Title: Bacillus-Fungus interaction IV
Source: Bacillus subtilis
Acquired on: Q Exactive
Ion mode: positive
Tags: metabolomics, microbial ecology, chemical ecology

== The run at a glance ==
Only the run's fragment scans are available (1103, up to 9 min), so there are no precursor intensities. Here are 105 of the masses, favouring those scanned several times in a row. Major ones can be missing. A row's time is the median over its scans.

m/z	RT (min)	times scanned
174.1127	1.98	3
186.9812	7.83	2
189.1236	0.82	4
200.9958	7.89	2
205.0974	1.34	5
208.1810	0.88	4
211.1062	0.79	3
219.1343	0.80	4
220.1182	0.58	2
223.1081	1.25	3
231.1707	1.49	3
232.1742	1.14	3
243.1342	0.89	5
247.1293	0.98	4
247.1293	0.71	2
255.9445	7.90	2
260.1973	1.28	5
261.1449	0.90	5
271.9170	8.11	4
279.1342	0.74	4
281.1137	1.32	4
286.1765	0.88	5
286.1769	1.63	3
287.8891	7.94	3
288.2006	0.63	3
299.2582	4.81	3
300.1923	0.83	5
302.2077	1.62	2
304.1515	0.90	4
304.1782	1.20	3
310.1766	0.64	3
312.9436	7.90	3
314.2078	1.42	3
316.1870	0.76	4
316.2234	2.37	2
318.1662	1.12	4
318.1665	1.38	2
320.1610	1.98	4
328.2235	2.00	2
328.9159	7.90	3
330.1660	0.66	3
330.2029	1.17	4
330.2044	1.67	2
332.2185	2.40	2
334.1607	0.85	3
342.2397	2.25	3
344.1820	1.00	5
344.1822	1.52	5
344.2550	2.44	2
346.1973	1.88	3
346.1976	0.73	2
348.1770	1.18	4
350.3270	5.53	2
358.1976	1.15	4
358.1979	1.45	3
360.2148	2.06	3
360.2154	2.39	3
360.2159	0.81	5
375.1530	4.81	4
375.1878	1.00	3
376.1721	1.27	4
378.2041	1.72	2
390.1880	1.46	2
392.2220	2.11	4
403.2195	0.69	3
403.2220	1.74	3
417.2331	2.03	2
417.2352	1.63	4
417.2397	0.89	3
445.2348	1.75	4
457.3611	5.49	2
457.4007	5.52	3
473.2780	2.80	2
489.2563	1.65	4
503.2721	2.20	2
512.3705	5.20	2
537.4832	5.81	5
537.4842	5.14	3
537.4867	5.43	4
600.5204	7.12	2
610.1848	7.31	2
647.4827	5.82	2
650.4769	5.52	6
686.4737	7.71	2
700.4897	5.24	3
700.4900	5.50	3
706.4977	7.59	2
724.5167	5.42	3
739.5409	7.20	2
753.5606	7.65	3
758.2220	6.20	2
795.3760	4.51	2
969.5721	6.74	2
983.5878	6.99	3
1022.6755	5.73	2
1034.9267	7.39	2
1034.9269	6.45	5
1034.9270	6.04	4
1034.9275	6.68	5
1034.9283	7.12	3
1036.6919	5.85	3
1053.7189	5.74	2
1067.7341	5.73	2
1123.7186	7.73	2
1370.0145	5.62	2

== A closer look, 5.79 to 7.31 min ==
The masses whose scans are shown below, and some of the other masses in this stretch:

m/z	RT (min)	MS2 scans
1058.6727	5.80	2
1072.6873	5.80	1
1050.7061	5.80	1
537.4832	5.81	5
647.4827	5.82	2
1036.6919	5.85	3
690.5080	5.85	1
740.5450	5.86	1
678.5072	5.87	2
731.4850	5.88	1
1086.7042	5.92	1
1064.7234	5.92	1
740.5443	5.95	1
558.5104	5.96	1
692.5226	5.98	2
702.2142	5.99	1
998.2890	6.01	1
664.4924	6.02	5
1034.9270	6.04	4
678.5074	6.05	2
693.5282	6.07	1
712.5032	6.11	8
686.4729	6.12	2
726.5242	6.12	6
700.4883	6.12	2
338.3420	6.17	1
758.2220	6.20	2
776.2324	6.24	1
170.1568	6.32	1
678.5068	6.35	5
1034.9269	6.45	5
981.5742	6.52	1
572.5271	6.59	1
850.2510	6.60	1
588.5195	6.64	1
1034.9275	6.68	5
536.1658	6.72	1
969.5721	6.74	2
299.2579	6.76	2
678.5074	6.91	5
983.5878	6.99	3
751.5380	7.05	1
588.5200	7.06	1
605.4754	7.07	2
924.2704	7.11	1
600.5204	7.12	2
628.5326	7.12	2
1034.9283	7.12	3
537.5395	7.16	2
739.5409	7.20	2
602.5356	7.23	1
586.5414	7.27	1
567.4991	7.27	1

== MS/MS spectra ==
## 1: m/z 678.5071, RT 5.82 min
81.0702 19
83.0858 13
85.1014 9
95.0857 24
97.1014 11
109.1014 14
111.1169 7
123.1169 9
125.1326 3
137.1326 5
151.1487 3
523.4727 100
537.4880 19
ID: Ion formula C36H73NO8P+; adduct and structure open. Class: Glycerophospholipids.

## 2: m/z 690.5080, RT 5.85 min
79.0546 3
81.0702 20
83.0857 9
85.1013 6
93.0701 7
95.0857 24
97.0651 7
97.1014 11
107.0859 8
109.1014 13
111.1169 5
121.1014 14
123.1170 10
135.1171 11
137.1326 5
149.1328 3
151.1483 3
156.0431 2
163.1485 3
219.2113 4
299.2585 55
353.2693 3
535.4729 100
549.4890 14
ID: Ion formula C37H73NO8P+; adduct and structure open. Class: Glycerophospholipids.

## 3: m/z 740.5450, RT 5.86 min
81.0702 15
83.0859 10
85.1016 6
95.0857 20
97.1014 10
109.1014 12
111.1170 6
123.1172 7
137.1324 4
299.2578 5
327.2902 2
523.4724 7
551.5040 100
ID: Level 3: PG 32:0 | C38H75O10P | [M+NH4]+.

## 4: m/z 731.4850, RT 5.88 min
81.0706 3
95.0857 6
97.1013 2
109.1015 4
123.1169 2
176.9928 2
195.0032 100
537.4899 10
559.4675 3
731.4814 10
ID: Ion C37H73NaO10P+, likely [M+Na]+ of C37H73O10P; structure open. Class: Glycerophospholipids.

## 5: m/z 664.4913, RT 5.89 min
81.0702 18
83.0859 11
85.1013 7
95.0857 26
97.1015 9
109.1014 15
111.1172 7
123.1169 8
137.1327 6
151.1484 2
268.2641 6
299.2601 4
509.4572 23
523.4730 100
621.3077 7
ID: Lipid: PE 30:0 (C35H70NO8P, [M+H]+). Sum composition; the individual chains are not resolved.

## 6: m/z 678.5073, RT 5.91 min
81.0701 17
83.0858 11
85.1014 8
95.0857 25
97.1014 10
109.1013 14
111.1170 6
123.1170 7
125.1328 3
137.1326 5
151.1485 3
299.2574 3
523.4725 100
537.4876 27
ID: Ion formula C36H73NO8P+; adduct and structure open. Class: Glycerophospholipids.

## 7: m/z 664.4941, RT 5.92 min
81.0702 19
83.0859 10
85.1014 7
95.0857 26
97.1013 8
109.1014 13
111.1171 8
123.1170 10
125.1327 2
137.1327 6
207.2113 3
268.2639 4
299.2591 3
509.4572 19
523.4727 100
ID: PE 30:0, C35H70NO8P, [M+H]+; phosphatidylethanolamine by its class-specific fragments. Only the total of carbons and double bonds is known.

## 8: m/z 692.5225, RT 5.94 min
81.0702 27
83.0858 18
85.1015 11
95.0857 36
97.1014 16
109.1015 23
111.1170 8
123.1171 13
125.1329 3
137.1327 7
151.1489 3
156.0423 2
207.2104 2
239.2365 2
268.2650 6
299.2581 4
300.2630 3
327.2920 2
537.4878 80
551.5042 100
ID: [M+H]+ of PE 32:0, C37H74NO8P (rule-based lipid annotation).

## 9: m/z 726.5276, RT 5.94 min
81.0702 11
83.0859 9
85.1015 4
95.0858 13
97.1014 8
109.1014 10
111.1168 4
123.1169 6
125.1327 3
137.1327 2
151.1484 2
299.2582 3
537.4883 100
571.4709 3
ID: Lipid: PG 31:0 (C37H73O10P, [M+NH4]+).

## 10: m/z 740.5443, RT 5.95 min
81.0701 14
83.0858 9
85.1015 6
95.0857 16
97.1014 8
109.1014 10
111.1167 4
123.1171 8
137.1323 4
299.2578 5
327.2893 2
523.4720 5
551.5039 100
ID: PG 32:0, C38H75O10P, [M+NH4]+; phosphatidylglycerol (or its isomer BMP) by its class-specific fragments. Only the total of carbons and double bonds is known.

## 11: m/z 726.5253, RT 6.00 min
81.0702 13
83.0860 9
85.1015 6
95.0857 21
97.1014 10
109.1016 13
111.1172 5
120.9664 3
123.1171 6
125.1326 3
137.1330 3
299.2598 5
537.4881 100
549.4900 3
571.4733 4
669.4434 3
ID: phosphatidylglycerol (or its isomer BMP); PG 31:0; C37H73O10P; [M+NH4]+.

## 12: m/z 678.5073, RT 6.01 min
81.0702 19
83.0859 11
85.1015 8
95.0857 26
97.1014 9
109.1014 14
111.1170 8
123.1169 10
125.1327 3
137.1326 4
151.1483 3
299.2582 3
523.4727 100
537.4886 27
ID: Ion formula C36H73NO8P+; adduct and structure open. Class: Glycerophospholipids.

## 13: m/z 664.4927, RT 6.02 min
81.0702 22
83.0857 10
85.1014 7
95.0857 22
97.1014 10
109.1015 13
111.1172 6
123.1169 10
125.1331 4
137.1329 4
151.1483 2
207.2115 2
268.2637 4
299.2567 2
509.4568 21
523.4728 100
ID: PE 30:0, C35H70NO8P, [M+H]+; phosphatidylethanolamine by its class-specific fragments.

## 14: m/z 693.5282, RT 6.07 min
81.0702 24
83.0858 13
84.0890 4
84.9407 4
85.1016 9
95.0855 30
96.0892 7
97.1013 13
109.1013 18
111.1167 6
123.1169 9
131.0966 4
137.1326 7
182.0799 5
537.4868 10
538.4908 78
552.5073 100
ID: Losses from the precursor: C2H8NO4P to 552.5073. Ion formula C37H75NO8P+; adduct and structure open. The selected precursor is its M+1 isotope peak.

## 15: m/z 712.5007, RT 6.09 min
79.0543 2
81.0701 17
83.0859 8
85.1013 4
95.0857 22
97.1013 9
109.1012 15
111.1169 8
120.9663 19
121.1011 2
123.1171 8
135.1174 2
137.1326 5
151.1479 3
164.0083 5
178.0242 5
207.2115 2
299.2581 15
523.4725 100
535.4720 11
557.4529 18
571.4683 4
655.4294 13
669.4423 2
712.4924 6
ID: Low-mass fragments fit 123.1171 C9H15+, 109.1012 C8H13+, 97.1013 C7H13+, 95.0857 C7H11+, 81.0701 C6H9+.

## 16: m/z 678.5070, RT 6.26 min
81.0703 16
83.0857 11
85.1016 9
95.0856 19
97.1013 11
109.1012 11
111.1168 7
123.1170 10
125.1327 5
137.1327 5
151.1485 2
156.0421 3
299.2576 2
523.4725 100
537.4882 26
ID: Ion formula C36H73NO8P+; adduct and structure open. Class: Glycerophospholipids.

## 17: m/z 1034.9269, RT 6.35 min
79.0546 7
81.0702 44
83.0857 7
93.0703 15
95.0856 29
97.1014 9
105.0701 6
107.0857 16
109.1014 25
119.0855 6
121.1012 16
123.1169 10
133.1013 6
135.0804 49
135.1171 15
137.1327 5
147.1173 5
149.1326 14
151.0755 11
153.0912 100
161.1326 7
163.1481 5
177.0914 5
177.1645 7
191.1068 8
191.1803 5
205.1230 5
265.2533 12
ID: Low-mass fragments fit 135.0804 C9H11O+, 121.1012 C9H13+, 109.1014 C8H13+, 95.0856 C7H11+, 81.0702 C6H9+.

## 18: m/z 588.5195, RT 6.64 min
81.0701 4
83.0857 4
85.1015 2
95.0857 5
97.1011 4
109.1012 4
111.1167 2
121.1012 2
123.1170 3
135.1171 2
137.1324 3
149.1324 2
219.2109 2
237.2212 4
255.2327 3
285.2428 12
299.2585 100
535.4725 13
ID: Ion C34H70NO6+, likely [M+NH4]+ of C34H66O6; structure open.

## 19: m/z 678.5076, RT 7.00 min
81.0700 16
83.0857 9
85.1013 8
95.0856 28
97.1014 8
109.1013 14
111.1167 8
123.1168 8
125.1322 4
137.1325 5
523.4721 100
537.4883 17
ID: Ion formula C36H73NO8P+; adduct and structure open. Class: Glycerophospholipids.

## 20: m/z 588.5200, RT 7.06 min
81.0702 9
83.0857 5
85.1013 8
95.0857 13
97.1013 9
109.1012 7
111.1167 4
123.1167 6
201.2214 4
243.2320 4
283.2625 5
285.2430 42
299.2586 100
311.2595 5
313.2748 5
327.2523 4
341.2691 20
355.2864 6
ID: Ion C34H70NO6+, likely [M+NH4]+ of C34H66O6; structure open.

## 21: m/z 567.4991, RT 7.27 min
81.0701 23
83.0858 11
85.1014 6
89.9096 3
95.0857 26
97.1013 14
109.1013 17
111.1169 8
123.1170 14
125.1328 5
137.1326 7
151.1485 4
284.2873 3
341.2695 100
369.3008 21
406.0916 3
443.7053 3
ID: Precursor ion composition C35H67O5+; no structure assigned.

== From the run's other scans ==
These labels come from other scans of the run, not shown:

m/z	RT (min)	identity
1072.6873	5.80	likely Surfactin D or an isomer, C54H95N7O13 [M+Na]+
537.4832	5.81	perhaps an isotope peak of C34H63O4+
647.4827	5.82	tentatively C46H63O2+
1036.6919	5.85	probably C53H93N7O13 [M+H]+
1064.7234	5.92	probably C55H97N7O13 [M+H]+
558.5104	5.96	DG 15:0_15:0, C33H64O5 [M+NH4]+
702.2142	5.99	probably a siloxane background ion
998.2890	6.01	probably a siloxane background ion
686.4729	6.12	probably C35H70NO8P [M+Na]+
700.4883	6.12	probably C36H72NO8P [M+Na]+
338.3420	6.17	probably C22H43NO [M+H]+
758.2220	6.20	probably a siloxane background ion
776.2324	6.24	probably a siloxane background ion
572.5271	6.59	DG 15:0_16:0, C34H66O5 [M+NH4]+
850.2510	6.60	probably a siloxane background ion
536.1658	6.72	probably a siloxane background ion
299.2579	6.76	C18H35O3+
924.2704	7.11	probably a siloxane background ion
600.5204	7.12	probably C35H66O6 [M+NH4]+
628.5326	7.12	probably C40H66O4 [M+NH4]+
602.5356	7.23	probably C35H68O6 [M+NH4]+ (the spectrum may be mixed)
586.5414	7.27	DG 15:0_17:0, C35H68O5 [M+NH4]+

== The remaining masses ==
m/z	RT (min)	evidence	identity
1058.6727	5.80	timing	probably [M+Na]+ of the molecule that gives 1036.6919 (C53H93N7O13)
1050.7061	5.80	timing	probably [M+H]+ of the molecule that gives 1072.6873 (likely Surfactin D or an isomer)
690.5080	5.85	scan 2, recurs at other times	C37H73NO8P+ (perhaps background, or a peak's tail)
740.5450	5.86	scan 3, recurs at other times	PG 32:0 or its isomer BMP, C38H75O10P [M+NH4]+ (perhaps background, or a peak's tail)
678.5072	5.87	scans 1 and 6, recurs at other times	C36H73NO8P+ (perhaps background, or a peak's tail)
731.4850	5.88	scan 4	probably C37H73O10P [M+Na]+
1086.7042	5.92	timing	probably [M+Na]+ of the molecule that gives 1064.7234 (C55H97N7O13)
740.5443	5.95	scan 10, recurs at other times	PG 32:0 or its isomer BMP, C38H75O10P [M+NH4]+ (perhaps background, or a peak's tail)
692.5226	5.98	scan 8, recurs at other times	PE 32:0, C37H74NO8P [M+H]+ (perhaps background, or a peak's tail)
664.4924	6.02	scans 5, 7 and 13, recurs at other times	PE 30:0, C35H70NO8P [M+H]+ (perhaps background, or a peak's tail)
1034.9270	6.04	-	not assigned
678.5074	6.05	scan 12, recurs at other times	C36H73NO8P+ (perhaps background, or a peak's tail)
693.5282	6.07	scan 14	perhaps an isotope peak of C37H75NO8P+
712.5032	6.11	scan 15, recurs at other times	not assigned (perhaps background, or a peak's tail)
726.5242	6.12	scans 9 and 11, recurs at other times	PG 31:0 or its isomer BMP, C37H73O10P [M+NH4]+ (perhaps background, or a peak's tail)
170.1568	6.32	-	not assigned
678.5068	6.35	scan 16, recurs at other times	C36H73NO8P+ (perhaps background, or a peak's tail)
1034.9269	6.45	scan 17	not assigned
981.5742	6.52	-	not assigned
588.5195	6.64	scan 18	probably C34H66O6 [M+NH4]+
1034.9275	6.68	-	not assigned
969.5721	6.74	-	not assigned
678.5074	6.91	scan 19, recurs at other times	C36H73NO8P+ (perhaps background, or a peak's tail)
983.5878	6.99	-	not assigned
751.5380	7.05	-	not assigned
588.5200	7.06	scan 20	probably C34H66O6 [M+NH4]+
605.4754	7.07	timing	probably [M+Na]+ of the molecule that gives 600.5204 (C35H66O6)
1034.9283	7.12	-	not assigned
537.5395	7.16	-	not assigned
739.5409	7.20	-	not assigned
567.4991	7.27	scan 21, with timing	probably [M+H-H2O]+ of the molecule that gives 602.5356 (C35H68O6)

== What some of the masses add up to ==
- At 5.80 min, 2 masses probably come from one molecule, likely Surfactin D or an isomer (C54H95N7O13): 1072.6873 [M+Na]+ and 1050.7061 [M+H]+.
- At 5.85 min, 2 masses probably come from one molecule, C53H93N7O13: 1036.6919 [M+H]+ and 1058.6727 [M+Na]+.
- At 5.92 min, 2 masses probably come from one molecule, C55H97N7O13: 1064.7234 [M+H]+ and 1086.7042 [M+Na]+.
- At 7.12 min, 2 masses probably come from one molecule, C35H66O6: 600.5204 [M+NH4]+ and 605.4754 [M+Na]+.
- At 7.23 min, 2 masses probably come from one molecule, C35H68O6: 602.5356 [M+NH4]+ and 567.4991 [M+H-H2O]+.